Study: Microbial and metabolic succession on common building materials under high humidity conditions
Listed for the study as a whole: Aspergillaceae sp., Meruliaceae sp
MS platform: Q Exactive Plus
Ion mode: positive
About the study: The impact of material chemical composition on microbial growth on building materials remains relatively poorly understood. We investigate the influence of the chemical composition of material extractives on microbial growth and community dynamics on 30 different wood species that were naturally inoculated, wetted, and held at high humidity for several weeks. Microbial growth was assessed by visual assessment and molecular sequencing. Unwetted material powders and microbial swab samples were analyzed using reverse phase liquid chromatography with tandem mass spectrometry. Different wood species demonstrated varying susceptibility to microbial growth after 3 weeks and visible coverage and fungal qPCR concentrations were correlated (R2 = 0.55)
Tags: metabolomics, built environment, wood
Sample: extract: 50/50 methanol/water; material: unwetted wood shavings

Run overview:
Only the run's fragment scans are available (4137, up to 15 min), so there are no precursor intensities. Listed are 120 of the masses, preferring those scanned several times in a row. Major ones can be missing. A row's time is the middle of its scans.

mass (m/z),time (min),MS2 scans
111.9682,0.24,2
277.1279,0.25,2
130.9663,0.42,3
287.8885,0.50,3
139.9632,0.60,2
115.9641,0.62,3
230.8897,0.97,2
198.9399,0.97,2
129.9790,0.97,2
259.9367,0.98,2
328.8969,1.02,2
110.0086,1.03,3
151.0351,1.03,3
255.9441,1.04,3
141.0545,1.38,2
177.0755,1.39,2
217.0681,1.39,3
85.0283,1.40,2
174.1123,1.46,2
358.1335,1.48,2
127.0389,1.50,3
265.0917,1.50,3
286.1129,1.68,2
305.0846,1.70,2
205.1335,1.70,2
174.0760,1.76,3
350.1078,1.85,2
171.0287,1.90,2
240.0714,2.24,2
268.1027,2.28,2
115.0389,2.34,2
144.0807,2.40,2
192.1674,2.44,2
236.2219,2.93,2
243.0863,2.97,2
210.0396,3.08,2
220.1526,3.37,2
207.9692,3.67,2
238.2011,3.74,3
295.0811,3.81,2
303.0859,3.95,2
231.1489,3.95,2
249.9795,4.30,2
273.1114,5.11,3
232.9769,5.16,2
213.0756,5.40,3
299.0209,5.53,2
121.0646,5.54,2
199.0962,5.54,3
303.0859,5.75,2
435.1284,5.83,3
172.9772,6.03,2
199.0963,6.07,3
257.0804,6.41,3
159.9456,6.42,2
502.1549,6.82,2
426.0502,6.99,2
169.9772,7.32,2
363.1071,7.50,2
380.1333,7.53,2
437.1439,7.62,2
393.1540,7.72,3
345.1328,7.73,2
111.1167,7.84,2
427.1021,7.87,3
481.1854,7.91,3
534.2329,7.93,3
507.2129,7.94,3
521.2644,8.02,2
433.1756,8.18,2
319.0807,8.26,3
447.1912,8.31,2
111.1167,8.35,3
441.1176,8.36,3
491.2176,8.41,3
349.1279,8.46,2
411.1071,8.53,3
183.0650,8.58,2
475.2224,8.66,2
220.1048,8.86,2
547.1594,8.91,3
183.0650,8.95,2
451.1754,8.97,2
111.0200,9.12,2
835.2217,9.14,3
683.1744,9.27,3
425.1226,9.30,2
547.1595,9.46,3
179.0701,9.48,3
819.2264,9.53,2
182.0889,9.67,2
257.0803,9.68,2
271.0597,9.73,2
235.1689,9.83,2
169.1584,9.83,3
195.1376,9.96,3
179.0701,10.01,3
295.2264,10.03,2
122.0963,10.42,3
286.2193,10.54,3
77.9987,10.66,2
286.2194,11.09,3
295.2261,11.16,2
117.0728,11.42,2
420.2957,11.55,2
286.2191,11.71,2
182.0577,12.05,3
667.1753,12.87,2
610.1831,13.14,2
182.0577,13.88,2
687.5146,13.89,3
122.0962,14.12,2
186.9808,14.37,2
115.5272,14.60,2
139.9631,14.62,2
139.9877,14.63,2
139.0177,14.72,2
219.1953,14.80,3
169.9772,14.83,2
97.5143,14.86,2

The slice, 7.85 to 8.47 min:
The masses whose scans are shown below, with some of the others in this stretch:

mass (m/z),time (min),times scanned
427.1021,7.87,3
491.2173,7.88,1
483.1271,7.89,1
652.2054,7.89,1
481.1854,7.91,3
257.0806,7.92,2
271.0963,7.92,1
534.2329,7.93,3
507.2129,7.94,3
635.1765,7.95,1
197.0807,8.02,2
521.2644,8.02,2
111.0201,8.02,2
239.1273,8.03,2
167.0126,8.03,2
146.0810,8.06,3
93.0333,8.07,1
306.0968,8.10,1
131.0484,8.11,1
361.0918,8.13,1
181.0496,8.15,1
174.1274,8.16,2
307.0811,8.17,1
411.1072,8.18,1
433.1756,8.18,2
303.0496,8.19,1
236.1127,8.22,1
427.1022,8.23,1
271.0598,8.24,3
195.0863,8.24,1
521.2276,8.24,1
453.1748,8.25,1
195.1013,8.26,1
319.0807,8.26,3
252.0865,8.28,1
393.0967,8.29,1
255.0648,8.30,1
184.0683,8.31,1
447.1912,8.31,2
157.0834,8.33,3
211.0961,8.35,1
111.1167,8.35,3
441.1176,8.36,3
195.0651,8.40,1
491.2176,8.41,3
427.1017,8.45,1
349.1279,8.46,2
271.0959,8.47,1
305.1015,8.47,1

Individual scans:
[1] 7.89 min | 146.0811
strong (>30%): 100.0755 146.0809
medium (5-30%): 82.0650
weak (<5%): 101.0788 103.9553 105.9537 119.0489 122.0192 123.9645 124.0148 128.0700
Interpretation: C6H12NO3+; most likely C6H11NO3 as [M+H]+. No structure assigned. Likely class: Carboxylic acids and derivatives.
Annotated peaks:
  82.0650: C5H8N+ loss of CH2O2 + H2O
  100.0755: C5H10NO+ loss of CH2O2
  128.0700: C6H10NO2+ loss of H2O
  146.0809: C6H12NO3+ (precursor)
Possible structures for C6H11NO3 [M+H]+ (probability):
  CN1CC(O)CC1C(=O)O: 0.06
  O=C(O)C1CCC(O)CN1: 0.06
  O=C(O)C1CC(O)CCN1: 0.03
  something else: 0.85

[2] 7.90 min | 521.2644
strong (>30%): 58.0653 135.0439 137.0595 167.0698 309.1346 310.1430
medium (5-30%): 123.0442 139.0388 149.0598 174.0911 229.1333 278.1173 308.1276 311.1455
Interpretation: By mass alone: 139.0388 C7H7O3+, 123.0442 C7H7O2+, 58.0653 C3H8N+. Tentative formulas, best first: C30H37N2O6+ 0.33. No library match.

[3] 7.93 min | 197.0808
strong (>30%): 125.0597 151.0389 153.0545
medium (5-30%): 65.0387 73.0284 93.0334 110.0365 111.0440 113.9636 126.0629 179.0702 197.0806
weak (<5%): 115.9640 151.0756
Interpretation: The ion is C10H13O4+.
Annotated peaks:
  65.0387: C5H5+
  73.0284: C3H5O2+
  93.0334: C6H5O+
  111.0440: C6H7O2+ loss of C4H6O2
  125.0597: C7H9O2+ loss of C3H4O2
  151.0389: C8H7O3+ loss of C2H6O
  151.0756: C9H11O2+ loss of CH2O2
  153.0545: C8H9O3+ loss of C2H4O
  179.0702: C10H11O3+ loss of H2O
  197.0806: C10H13O4+ (precursor)

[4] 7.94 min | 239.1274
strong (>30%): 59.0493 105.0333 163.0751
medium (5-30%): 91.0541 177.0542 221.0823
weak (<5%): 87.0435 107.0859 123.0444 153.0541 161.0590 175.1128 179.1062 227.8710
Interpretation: C13H19O4+; most likely C13H18O4 as [M+H]+. No structure assigned.
Annotated peaks:
  59.0493: C3H7O+
  87.0435: C4H7O2+
  91.0541: C7H7+
  105.0333: C7H5O+
  153.0541: C8H9O3+ loss of C5H10O
  161.0590: C10H9O2+
  163.0751: C10H11O2+ loss of C3H8O2
  177.0542: C10H9O3+
  179.1062: C11H15O2+ loss of C2H4O2
Possible structures for C13H18O4 [M+H]+ (probability):
  2-[2-(2-methoxyethoxy)ethoxy]-1-phenylethanone, COCCOCCOCC(=O)c1ccccc1: 0.14
  1-(2-hydroxypropoxy)propan-2-yl benzoate, CC(O)COCC(C)OC(=O)c1ccccc1: 0.09
  something else: 0.77

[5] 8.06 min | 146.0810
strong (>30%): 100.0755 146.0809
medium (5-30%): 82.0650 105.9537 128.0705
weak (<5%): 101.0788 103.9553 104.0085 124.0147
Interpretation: C6H12NO3+; most likely C6H11NO3 as [M+H]+. No structure assigned. Likely class: Carboxylic acids and derivatives.
Annotated peaks:
  82.0650: C5H8N+ loss of CH2O2 + H2O
  100.0755: C5H10NO+ loss of CH2O2
  128.0705: C6H10NO2+ loss of H2O
  146.0809: C6H12NO3+ (precursor)
Possible structures for C6H11NO3 [M+H]+ (probability):
  CN1CC(O)CC1C(=O)O: 0.06
  O=C(O)C1CCC(O)CN1: 0.06
  O=C(O)C1CC(O)CCN1: 0.03
  something else: 0.85

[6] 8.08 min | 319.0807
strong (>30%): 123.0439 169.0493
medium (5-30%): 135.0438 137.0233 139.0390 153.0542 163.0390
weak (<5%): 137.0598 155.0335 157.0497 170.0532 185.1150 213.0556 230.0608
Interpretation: C16H15O7+; most likely C16H14O7 as [M+H]+. No structure assigned.
Annotated peaks:
  123.0439: C7H7O2+
  135.0438: C8H7O2+
  137.0233: C7H5O3+
  137.0598: C8H9O2+
  139.0390: C7H7O3+
  153.0542: C8H9O3+
  163.0390: C9H7O3+
  169.0493: C8H9O4+

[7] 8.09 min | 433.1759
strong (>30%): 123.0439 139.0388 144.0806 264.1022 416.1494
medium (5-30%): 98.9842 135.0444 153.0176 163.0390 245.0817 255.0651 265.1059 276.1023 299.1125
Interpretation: The ion is C25H25N2O5+.
Annotated peaks:
  123.0439: C7H7O2+
  135.0444: C8H7O2+
  139.0388: C7H7O3+
  144.0806: C10H10N+
  153.0176: C7H5O4+
  163.0390: C9H7O3+
  245.0817: C14H13O4+
  255.0651: C15H11O4+
  264.1022: C17H14NO2+
  276.1023: C18H14NO2+
  416.1494: C25H22NO5+ loss of NH3

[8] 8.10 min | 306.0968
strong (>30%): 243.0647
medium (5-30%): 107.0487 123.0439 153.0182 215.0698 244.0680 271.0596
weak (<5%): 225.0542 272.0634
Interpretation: C15H16NO6+; most likely C15H12O6 as [M+NH4]+. No structure assigned.
Annotated peaks:
  107.0487: C7H7O+
  123.0439: C7H7O2+
  153.0182: C7H5O4+
  215.0698: C13H11O3+ loss of C2H5NO3
  243.0647: C14H11O4+ loss of CH5NO2
  271.0596: C15H11O5+ loss of H2O + NH3

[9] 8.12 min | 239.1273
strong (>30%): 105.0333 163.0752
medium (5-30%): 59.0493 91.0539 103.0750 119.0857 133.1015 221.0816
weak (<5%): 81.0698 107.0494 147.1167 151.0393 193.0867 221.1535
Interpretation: C13H19O4+; most likely C13H18O4 as [M+H]+. No structure assigned.
Annotated peaks:
  59.0493: C3H7O+
  81.0698: C6H9+
  91.0539: C7H7+
  103.0750: C5H11O2+
  105.0333: C7H5O+
  107.0494: C7H7O+
  119.0857: C9H11+
  133.1015: C10H13+
  147.1167: C11H15+ loss of C2H4O4
  163.0752: C10H11O2+ loss of C3H8O2
Possible structures for C13H18O4 [M+H]+ (probability):
  2-[2-(2-methoxyethoxy)ethoxy]-1-phenylethanone, COCCOCCOCC(=O)c1ccccc1: 0.14
  1-(2-hydroxypropoxy)propan-2-yl benzoate, CC(O)COCC(C)OC(=O)c1ccccc1: 0.09
  something else: 0.77

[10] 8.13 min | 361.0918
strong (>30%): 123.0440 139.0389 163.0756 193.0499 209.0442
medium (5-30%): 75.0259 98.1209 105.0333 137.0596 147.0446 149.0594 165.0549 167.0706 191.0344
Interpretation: The ion is C18H17O8+.
Annotated peaks:
  105.0333: C7H5O+
  123.0440: C7H7O2+
  137.0596: C8H9O2+
  139.0389: C7H7O3+
  147.0446: C9H7O2+
  149.0594: C9H9O2+
  163.0756: C10H11O2+
  165.0549: C9H9O3+
  167.0706: C9H11O3+
  191.0344: C10H7O4+
  193.0499: C10H9O4+
  209.0442: C10H9O5+

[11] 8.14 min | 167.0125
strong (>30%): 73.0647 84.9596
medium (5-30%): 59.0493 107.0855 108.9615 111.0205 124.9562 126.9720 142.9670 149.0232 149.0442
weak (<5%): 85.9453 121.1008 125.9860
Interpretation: By mass alone: 59.0493 C3H7O+. Formula: undetermined. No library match.

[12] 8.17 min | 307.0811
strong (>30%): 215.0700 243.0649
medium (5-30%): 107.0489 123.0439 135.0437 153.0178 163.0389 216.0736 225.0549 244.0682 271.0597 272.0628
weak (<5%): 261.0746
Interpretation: The ion is C15H15O7+.
Annotated peaks:
  107.0489: C7H7O+
  123.0439: C7H7O2+
  135.0437: C8H7O2+
  153.0178: C7H5O4+
  163.0389: C9H7O3+
  215.0700: C13H11O3+ loss of C2H4O4
  225.0549: C14H9O3+
  243.0649: C14H11O4+ loss of CH2O2 + H2O
  271.0597: C15H11O5+ loss of 2 H2O

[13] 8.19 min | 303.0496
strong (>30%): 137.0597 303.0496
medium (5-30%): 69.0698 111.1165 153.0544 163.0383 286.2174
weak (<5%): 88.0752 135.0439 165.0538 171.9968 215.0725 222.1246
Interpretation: Tentative composition C15H11O7+. Another ion of the same compound would help confirm this.

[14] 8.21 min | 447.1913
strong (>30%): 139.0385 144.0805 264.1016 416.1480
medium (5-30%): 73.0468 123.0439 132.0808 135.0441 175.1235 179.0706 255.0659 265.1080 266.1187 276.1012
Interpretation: C26H27N2O5+; most likely C26H26N2O5 as [M+H]+. No structure assigned.
Annotated peaks:
  123.0439: C7H7O2+
  132.0808: C9H10N+
  135.0441: C8H7O2+
  139.0385: C7H7O3+
  144.0805: C10H10N+
  175.1235: C11H15N2+
  179.0706: C10H11O3+
  255.0659: C15H11O4+
  264.1016: C17H14NO2+
  276.1012: C18H14NO2+
  416.1480: C25H22NO5+ loss of CH5N

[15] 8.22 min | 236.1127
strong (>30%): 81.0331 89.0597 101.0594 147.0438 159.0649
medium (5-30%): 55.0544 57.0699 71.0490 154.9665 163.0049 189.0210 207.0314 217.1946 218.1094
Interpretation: The ion is C9H18NO6+.
Annotated peaks:
  55.0544: C4H7+
  57.0699: C4H9+
  71.0490: C4H7O+
  81.0331: C5H5O+
  89.0597: C4H9O2+
  101.0594: C5H9O2+
  147.0438: C9H7O2+
  159.0649: C7H11O4+ loss of C2H7NO2

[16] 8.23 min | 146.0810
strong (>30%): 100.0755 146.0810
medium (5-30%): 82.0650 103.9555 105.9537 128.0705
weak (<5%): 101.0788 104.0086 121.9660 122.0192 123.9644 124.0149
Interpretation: C6H12NO3+; most likely C6H11NO3 as [M+H]+. No structure assigned. Likely class: Carboxylic acids and derivatives.
Annotated peaks:
  82.0650: C5H8N+ loss of CH2O2 + H2O
  100.0755: C5H10NO+ loss of CH2O2
  128.0705: C6H10NO2+ loss of H2O
  146.0810: C6H12NO3+ (precursor)
Possible structures for C6H11NO3 [M+H]+ (probability):
  CN1CC(O)CC1C(=O)O: 0.06
  O=C(O)C1CCC(O)CN1: 0.06
  O=C(O)C1CC(O)CCN1: 0.03
  something else: 0.85

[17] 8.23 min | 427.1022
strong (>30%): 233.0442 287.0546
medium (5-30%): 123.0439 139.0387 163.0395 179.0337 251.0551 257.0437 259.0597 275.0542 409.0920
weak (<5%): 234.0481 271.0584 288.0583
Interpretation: The ion is C22H19O9+.
Annotated peaks:
  123.0439: C7H7O2+
  139.0387: C7H7O3+
  163.0395: C9H7O3+
  179.0337: C9H7O4+
  233.0442: C12H9O5+
  251.0551: C12H11O6+
  257.0437: C14H9O5+
  259.0597: C14H11O5+
  275.0542: C14H11O6+
  287.0546: C15H11O6+
  409.0920: C22H17O8+ loss of H2O

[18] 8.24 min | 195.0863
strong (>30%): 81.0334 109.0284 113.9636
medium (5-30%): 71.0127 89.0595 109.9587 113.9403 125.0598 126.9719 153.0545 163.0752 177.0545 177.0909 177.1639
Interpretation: C7H15O6+; most likely C7H14O6 as [M+H]+. No structure assigned. Likely class: Organooxygen compounds.
Annotated peaks:
  71.0127: C3H3O2+
  81.0334: C5H5O+
  89.0595: C4H9O2+
  109.0284: C6H5O2+
Possible structures for C7H14O6 [M+H]+ (probability):
  Quebrachitol, COC1C(O)C(O)C(O)C(O)C1O: 0.21
  something else: 0.79

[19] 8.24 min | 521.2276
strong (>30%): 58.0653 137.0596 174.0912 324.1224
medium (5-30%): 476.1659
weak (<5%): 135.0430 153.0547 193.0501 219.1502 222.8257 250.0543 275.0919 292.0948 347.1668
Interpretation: By mass alone: 58.0653 C3H8N+. Tentative formulas, best first: C21H37N4O9S+ 0.08. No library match.

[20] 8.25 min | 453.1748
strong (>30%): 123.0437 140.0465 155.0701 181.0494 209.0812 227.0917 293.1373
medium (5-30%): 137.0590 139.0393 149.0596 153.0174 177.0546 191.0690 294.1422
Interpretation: The ion is C22H29O10+. Likely class: Organooxygen compounds.
Annotated peaks:
  123.0437: C7H7O2+
  137.0590: C8H9O2+
  139.0393: C7H7O3+
  140.0465: C7H8O3+•
  149.0596: C9H9O2+
  153.0174: C7H5O4+
  155.0701: C8H11O3+
  177.0546: C10H9O3+
  181.0494: C9H9O4+
  209.0812: C11H13O4+
  227.0917: C11H15O5+
  293.1373: C16H21O5+

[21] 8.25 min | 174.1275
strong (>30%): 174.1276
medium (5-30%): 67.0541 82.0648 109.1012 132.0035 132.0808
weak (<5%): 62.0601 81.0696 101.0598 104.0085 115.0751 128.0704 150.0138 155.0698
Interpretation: The ion is C12H16N+. This scan alone may not settle the call.

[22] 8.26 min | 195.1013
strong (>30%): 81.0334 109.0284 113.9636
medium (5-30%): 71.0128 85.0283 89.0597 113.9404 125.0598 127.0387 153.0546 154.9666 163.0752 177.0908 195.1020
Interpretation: C11H15O3+; most likely C11H14O3 as [M+H]+. No structure assigned.
Annotated peaks:
  71.0128: C3H3O2+
  81.0334: C5H5O+
  85.0283: C4H5O2+
  109.0284: C6H5O2+ loss of C5H10O
  125.0598: C7H9O2+ loss of C4H6O
  127.0387: C6H7O3+ loss of C5H8
  153.0546: C8H9O3+ loss of C3H6
  163.0752: C10H11O2+ loss of CH4O
  177.0908: C11H13O2+ loss of H2O
  195.1020: C11H15O3+ (precursor)

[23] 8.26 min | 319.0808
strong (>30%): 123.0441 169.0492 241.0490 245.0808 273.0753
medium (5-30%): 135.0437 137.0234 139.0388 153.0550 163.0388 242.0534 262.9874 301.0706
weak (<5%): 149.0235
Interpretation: C16H15O7+; most likely C16H14O7 as [M+H]+. No structure assigned.
Annotated peaks:
  123.0441: C7H7O2+
  135.0437: C8H7O2+
  137.0234: C7H5O3+
  139.0388: C7H7O3+
  149.0235: C8H5O3+
  153.0550: C8H9O3+
  163.0388: C9H7O3+
  169.0492: C8H9O4+
  241.0490: C14H9O4+ loss of C2H6O3
  245.0808: C14H13O4+ loss of C2H2O3
  273.0753: C15H13O5+ loss of CH2O2
  301.0706: C16H13O6+ loss of H2O

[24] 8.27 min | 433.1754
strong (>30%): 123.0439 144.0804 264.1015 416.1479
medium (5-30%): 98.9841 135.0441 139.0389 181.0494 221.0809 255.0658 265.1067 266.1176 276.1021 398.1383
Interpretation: The ion is C25H25N2O5+.
Annotated peaks:
  123.0439: C7H7O2+
  135.0441: C8H7O2+
  139.0389: C7H7O3+
  144.0804: C10H10N+
  181.0494: C9H9O4+
  221.0809: C12H13O4+
  255.0658: C15H11O4+
  264.1015: C17H14NO2+
  266.1176: C17H16NO2+
  276.1021: C18H14NO2+
  398.1383: C25H20NO4+ loss of H2O + NH3
  416.1479: C25H22NO5+ loss of NH3

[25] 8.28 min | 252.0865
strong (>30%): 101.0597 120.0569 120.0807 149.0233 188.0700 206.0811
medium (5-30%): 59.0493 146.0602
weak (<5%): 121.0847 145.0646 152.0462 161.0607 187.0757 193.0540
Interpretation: Likely n-carboxyacetyl-d-phenylalanine, O=C(O)CC(=O)NC(Cc1ccccc1)C(=O)O (C12H13NO5, [M+H]+). Likely class: Carboxylic acids and derivatives.
Annotated peaks:
  59.0493: C3H7O+
  101.0597: C5H9O2+
  120.0569: C8H8O+•
  120.0807: C8H10N+ phenylalanine immonium
  146.0602: C9H8NO+
  149.0233: C8H5O3+
  188.0700: C11H10NO2+ loss of CH2O2 + H2O
  206.0811: C11H12NO3+ loss of CH2O2
Possible structures for C12H13NO5 [M+H]+ (probability):
  n-carboxyacetyl-d-phenylalanine, O=C(O)CC(=O)NC(Cc1ccccc1)C(=O)O: 0.71
  something else: 0.29

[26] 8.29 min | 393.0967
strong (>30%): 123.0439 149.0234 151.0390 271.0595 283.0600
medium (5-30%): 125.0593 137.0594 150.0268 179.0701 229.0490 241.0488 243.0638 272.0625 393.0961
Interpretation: Tentative composition C22H17O7+.
Annotated peaks:
  123.0439: C7H7O2+
  125.0593: C7H9O2+
  137.0594: C8H9O2+
  149.0234: C8H5O3+
  151.0390: C8H7O3+
  179.0701: C10H11O3+
  229.0490: C13H9O4+
  241.0488: C14H9O4+
  243.0638: C14H11O4+
  271.0595: C15H11O5+
  283.0600: C16H11O5+
  393.0961: C22H17O7+ (precursor)

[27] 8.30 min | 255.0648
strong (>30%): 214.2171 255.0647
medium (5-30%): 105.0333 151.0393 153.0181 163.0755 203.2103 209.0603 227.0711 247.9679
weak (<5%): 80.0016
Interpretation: The ion is C15H11O4+.

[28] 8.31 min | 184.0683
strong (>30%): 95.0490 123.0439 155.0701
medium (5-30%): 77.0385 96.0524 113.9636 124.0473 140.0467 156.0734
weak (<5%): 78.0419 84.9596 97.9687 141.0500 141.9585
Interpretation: Likely Syringaldehyde, COc1cc(C=O)cc(OC)c1O (C9H10O4, [M+H]+). Likely class: Phenols. The selected precursor is its M+1 isotope peak.

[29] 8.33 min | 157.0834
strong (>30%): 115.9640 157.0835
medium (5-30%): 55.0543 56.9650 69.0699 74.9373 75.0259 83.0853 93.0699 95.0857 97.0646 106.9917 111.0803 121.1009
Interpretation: The ion is C6H14NaO3+. Another ion of the same compound would help confirm this.

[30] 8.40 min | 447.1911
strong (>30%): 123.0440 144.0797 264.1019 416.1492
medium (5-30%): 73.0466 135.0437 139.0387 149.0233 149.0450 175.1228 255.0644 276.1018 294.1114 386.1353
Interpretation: C26H27N2O5+; most likely C26H26N2O5 as [M+H]+. No structure assigned.
Annotated peaks:
  123.0440: C7H7O2+
  135.0437: C8H7O2+
  139.0387: C7H7O3+
  144.0797: C10H10N+
  149.0233: C8H5O3+
  149.0450: C5H9O5+
  175.1228: C11H15N2+
  255.0644: C15H11O4+
  264.1019: C17H14NO2+
  276.1018: C18H14NO2+
  294.1114: C18H16NO3+
  416.1492: C25H22NO5+ loss of CH5N

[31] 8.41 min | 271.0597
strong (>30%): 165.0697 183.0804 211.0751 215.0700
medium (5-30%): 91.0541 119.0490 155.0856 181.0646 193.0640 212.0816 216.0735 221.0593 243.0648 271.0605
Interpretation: The ion is C15H11O5+. Possibly formed in the source.
Annotated peaks:
  91.0541: C7H7+
  119.0490: C8H7O+
  155.0856: C12H11+
  165.0697: C13H9+
  181.0646: C13H9O+ loss of C2H2O4
  183.0804: C13H11O+ loss of C2O4
  193.0640: C14H9O+ loss of CH2O4
  215.0700: C13H11O3+ loss of C2O2
  243.0648: C14H11O4+ loss of CO
  271.0605: C15H11O5+ (precursor)

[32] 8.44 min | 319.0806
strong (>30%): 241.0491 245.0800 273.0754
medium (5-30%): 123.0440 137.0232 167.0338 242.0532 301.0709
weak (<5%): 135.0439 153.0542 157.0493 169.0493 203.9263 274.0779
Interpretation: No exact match. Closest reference: 7-Hydroxy-6-methoxydihydroflavonol, COc1cc2c(cc1O)OC(c1ccccc1)C(O)C2=O ([M+H]+ 287.0914), shifted by +31.9898 (+O2). Likely C16H14O7, observed as [M+H]+. Likely change: two more oxygens. The link is tentative.
Annotated peaks:
  123.0440: C7H7O2+
  135.0439: C8H7O2+
  153.0542: C8H9O3+
  167.0338: C8H7O4+
  241.0491: C14H9O4+ loss of C2H6O3
  245.0800: C14H13O4+ loss of C2H2O3
  273.0754: C15H13O5+ loss of CH2O2
  301.0709: C16H13O6+ loss of H2O

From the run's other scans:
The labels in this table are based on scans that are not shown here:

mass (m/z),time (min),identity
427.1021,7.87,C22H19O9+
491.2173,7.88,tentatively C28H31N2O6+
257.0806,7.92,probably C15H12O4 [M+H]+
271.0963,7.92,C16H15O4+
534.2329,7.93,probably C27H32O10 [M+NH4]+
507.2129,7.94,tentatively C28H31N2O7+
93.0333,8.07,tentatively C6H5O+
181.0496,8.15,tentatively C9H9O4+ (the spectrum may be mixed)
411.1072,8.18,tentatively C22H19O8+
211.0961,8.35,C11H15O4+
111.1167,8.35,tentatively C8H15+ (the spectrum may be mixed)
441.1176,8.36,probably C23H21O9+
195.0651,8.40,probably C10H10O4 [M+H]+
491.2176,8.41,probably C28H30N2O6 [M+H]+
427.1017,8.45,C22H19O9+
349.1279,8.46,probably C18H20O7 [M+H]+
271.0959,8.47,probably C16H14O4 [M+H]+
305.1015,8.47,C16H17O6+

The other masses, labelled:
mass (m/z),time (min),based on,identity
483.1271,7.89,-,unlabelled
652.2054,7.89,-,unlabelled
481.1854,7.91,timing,probably [M+H-2H2O]+ of the molecule that gives 534.2329 (C27H32O10)
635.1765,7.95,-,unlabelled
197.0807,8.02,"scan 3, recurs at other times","C10H13O4+ (perhaps background, or a peak's tail)"
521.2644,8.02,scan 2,unlabelled
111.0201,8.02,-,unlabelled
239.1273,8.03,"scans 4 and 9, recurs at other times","probably C13H18O4 [M+H]+ (perhaps background, or a peak's tail)"
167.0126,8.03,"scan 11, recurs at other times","unlabelled (perhaps background, or a peak's tail)"
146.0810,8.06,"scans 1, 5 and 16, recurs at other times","probably C6H11NO3 [M+H]+ (perhaps background, or a peak's tail)"
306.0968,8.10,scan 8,probably C15H12O6 [M+NH4]+
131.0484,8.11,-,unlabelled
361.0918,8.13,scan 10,C18H17O8+
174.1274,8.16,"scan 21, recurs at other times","probably C12H16N+ (perhaps background, or a peak's tail)"
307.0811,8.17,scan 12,C15H15O7+
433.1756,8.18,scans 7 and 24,C25H25N2O5+
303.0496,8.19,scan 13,tentatively C15H11O7+
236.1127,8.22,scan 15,C9H18NO6+
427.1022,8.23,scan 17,C22H19O9+
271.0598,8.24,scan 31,C15H11O5+
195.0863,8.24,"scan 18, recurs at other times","probably C7H14O6 [M+H]+ (perhaps background, or a peak's tail)"
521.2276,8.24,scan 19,unlabelled
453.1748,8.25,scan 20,C22H29O10+
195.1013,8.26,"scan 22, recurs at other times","probably C11H14O3 [M+H]+ (perhaps background, or a peak's tail)"
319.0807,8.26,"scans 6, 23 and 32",probably C16H14O7 [M+H]+
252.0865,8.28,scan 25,"likely n-carboxyacetyl-d-phenylalanine, C12H13NO5 [M+H]+"
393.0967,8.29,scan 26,tentatively C22H17O7+
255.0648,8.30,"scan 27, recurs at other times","probably C15H11O4+ (perhaps background, or a peak's tail)"
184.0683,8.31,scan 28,perhaps an isotope peak of C9H11O4+
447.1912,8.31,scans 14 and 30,probably C26H26N2O5 [M+H]+
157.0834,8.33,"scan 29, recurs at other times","probably C6H14NaO3+ (perhaps background, or a peak's tail)"

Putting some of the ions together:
- At 7.93 min, 2 masses probably come from one molecule, C27H32O10: 534.2329 [M+NH4]+ and 481.1854 [M+H-2H2O]+.